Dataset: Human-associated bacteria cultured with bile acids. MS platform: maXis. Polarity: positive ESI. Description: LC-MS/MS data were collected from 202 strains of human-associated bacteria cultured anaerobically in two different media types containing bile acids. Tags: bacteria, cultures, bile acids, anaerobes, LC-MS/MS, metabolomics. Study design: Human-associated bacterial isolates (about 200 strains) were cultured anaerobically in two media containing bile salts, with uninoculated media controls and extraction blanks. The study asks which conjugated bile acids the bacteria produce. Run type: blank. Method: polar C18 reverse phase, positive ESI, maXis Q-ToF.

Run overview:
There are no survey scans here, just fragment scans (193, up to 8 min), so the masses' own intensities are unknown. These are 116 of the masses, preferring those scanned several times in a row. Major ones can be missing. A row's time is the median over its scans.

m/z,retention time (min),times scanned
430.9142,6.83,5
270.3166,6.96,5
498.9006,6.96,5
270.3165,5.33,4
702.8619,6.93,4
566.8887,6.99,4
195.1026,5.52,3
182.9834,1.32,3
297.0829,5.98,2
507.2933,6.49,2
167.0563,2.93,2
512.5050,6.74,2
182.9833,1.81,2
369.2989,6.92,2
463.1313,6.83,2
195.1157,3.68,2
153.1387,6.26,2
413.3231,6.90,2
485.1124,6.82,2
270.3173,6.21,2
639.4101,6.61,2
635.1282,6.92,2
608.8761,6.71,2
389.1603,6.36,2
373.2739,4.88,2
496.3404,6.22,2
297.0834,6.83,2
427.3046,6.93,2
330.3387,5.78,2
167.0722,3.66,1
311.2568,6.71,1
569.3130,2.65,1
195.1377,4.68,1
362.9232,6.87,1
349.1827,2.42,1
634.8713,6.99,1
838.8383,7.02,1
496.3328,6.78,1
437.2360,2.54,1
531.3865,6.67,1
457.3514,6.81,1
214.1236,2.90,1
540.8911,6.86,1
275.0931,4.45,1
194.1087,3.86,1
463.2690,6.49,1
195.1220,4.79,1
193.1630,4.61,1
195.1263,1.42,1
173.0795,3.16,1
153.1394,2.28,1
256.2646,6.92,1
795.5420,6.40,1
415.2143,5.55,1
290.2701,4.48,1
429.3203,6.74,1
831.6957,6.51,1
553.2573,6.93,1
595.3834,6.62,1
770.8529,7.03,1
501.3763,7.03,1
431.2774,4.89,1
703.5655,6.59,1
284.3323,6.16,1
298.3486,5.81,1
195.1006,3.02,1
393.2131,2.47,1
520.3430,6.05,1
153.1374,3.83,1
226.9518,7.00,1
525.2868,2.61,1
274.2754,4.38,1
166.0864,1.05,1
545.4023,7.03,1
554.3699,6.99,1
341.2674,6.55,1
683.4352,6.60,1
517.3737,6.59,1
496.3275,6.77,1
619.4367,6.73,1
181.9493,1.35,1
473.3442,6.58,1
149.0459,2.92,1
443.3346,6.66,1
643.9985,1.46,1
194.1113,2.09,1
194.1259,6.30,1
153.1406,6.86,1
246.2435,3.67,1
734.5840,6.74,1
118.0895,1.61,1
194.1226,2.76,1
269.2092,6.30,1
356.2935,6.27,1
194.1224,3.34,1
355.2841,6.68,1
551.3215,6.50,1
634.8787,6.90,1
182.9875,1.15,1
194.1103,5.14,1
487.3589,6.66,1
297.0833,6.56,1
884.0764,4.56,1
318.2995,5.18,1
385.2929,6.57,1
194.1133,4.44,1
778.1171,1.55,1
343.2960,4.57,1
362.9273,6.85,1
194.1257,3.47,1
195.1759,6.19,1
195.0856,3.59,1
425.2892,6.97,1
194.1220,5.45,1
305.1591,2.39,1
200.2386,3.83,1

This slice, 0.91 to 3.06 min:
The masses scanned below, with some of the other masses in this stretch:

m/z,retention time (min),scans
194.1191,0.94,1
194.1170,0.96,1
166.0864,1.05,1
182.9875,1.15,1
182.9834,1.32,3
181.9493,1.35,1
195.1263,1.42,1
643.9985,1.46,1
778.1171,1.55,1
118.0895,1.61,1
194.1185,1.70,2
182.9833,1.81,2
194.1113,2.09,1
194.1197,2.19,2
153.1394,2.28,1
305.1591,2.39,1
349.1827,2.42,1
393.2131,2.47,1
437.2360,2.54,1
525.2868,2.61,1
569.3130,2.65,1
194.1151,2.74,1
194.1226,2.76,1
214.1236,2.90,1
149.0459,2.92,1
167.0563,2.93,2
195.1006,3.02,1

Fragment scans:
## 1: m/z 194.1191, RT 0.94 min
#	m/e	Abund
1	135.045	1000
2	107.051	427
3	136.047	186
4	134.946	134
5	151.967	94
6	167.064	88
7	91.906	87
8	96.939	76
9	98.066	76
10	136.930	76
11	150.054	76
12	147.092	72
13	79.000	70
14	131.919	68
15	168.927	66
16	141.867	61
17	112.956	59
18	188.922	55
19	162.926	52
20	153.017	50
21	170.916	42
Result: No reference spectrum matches. No confident formula. Mass differences fit C3H9N to 135.045.

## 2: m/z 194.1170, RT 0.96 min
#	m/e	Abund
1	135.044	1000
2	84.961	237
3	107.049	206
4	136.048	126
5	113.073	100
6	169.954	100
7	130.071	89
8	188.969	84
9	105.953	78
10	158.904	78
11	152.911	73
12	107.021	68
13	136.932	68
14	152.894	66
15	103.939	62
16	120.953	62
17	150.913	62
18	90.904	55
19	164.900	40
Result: Fragment formulas: 135.044 C8H7O2+, 107.049 C7H7O+. Ion formula probably C11H16NO2+. (p = 0.79)

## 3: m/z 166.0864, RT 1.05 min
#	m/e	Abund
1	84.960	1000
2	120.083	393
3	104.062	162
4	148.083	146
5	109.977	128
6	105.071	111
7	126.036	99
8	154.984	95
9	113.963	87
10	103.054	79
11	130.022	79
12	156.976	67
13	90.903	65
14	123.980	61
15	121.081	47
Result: Ion formula C9H12NO2+; adduct and structure open. Much of the strong signal is not assigned to this ion.

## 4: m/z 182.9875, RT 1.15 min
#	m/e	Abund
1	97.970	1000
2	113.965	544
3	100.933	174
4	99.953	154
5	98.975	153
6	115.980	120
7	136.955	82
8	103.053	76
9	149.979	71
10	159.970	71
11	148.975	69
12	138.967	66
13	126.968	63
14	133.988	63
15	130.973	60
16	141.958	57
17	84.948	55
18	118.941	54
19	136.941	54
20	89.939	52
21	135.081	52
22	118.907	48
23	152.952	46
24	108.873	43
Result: Likely inorganic or metal-containing ion. (p = 0.65)

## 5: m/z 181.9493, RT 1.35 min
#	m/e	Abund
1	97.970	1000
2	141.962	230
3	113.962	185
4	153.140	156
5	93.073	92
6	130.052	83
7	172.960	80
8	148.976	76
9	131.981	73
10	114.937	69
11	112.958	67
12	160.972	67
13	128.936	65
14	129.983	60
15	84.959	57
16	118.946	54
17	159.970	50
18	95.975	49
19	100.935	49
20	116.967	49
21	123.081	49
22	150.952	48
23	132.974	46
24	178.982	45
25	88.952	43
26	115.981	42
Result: Likely inorganic or metal-containing ion. (p = 0.80)

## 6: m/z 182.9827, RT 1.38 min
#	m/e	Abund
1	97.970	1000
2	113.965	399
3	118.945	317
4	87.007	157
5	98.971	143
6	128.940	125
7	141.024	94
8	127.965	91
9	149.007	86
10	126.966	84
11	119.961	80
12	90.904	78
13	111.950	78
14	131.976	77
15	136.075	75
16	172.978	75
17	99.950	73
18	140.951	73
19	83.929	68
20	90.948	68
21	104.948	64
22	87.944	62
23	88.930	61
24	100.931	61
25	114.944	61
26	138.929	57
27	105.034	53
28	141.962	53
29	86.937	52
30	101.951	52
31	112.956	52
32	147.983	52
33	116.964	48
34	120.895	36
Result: Likely inorganic or metal-containing ion. (p = 0.65)

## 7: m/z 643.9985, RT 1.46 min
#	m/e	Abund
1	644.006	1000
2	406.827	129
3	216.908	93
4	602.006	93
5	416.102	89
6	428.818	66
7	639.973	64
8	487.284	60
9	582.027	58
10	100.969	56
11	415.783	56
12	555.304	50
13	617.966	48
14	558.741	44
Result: Likely inorganic or metal-containing ion. (p = 0.65)

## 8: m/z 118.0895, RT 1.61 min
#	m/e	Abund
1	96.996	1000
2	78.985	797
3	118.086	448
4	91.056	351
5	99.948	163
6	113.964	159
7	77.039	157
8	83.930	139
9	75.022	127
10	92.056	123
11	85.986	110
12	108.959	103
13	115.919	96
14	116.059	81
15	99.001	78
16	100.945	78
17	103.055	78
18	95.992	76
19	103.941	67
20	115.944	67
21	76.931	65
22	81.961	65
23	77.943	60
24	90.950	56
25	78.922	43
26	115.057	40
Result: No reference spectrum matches. No confident formula.

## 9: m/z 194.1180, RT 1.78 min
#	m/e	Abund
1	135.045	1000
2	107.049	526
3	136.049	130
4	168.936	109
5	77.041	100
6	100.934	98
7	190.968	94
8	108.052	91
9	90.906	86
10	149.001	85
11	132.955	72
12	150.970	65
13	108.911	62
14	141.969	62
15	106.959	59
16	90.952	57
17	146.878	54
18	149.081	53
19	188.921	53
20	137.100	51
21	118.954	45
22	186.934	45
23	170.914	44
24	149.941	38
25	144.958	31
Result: Ion formula C11H16NO2+; adduct and structure open. This scan alone may not settle the call.

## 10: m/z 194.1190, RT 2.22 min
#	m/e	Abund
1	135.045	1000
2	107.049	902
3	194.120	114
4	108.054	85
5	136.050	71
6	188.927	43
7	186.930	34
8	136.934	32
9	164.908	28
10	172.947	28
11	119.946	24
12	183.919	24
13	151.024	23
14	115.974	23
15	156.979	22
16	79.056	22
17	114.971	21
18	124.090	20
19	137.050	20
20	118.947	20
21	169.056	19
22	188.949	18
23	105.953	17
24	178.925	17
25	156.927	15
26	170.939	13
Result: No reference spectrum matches. No confident formula. Mass differences fit C3H9N to 135.045. Small ions: 107.049 C7H7O+.

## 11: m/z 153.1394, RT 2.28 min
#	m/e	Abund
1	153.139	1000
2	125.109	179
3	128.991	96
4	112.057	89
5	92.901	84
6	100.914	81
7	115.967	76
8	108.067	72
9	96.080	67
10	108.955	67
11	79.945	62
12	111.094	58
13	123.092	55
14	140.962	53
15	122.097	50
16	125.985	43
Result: Ion formula C9H17N2+; adduct and structure open. This scan alone may not settle the call.

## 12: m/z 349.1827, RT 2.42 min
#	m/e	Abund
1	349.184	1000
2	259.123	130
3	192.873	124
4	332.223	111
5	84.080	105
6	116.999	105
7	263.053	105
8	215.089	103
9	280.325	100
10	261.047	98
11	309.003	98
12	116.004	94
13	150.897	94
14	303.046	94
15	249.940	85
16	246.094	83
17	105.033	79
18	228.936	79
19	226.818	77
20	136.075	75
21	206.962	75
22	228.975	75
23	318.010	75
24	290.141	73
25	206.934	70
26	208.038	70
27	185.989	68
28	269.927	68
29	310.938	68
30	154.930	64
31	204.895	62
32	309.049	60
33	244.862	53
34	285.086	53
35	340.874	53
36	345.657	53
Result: Ion formula probably C18H23F2N4O+. This scan alone may not settle the call.

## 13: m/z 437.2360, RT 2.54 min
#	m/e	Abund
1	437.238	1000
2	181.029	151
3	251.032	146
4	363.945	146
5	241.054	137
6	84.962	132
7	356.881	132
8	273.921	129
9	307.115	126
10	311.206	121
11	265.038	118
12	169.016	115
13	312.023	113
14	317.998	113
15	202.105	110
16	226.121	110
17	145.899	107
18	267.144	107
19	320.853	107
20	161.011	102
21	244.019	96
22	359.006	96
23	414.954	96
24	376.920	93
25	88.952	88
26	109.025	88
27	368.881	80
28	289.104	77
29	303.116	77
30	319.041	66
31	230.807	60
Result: Ion formula probably C19H34N4NaO6+. This ion alone may not settle the call.

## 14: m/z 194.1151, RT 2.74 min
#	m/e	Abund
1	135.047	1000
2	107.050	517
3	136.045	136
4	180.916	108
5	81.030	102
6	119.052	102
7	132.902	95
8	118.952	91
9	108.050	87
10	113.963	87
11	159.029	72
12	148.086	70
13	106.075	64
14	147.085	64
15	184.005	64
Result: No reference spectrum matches. No confident formula. Small ions: 148.086 C8H10N3+.

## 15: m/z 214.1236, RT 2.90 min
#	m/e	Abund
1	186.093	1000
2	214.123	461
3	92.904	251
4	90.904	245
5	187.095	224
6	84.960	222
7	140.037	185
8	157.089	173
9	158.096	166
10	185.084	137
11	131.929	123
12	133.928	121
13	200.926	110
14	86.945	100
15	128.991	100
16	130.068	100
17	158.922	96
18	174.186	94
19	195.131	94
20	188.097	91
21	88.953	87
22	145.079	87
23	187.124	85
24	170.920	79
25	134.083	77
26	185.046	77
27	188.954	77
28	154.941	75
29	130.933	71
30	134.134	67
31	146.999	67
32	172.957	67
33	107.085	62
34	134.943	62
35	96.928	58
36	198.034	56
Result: Ion formula C14H16NO+; adduct and structure open. This scan alone may not settle the call. Much of the strong signal is not assigned to this ion.

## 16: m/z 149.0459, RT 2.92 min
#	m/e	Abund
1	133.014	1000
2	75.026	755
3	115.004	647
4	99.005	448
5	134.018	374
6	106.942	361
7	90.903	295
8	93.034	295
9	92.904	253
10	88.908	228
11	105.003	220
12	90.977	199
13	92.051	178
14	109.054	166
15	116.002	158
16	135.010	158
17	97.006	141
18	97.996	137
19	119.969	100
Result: Ion formula probably C6H13S2+. This scan alone may not settle the call. Much of the strong signal is not assigned to this ion.

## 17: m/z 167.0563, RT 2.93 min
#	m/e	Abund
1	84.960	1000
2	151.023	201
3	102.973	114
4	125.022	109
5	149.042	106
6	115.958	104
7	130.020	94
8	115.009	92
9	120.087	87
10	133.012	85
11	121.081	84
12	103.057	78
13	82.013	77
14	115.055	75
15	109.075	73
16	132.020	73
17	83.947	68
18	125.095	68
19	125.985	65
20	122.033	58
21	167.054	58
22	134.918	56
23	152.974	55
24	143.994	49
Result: Ion formula probably C6H15OS2+. This ion alone may not settle the call. Much of the strong signal is not assigned to this ion.

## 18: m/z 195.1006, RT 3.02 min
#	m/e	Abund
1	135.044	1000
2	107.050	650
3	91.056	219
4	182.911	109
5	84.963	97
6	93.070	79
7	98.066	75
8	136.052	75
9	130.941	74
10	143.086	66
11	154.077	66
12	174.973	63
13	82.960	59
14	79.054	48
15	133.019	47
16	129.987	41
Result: Ion formula probably C11H15O3+. (p = 0.83)

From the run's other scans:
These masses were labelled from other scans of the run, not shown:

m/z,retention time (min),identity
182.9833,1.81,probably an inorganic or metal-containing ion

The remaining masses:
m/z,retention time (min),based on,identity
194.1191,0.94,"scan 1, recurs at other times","unlabelled (perhaps background, or a peak's tail)"
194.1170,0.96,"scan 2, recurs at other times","tentatively C11H16NO2+ (perhaps background, or a peak's tail)"
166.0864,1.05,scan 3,probably C9H12NO2+ (the spectrum may be mixed)
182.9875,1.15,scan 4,probably an inorganic or metal-containing ion
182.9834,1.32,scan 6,probably an inorganic or metal-containing ion
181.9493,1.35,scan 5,probably an inorganic or metal-containing ion
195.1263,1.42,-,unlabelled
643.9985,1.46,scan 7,probably an inorganic or metal-containing ion
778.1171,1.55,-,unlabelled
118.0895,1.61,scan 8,unlabelled
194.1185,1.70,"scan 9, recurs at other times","probably C11H16NO2+ (perhaps background, or a peak's tail)"
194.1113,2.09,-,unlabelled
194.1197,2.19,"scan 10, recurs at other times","unlabelled (perhaps background, or a peak's tail)"
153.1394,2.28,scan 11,probably C9H17N2+
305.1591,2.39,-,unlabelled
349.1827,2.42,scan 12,tentatively C18H23F2N4O+
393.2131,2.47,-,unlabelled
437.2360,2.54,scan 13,tentatively C19H34N4NaO6+
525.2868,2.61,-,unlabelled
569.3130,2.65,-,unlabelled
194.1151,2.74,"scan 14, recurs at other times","unlabelled (perhaps background, or a peak's tail)"
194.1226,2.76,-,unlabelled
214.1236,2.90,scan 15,probably C14H16NO+ (the spectrum may be mixed)
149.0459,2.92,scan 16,tentatively C6H13S2+ (the spectrum may be mixed)
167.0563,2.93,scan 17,tentatively C6H15OS2+ (the spectrum may be mixed)
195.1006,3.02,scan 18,tentatively C11H15O3+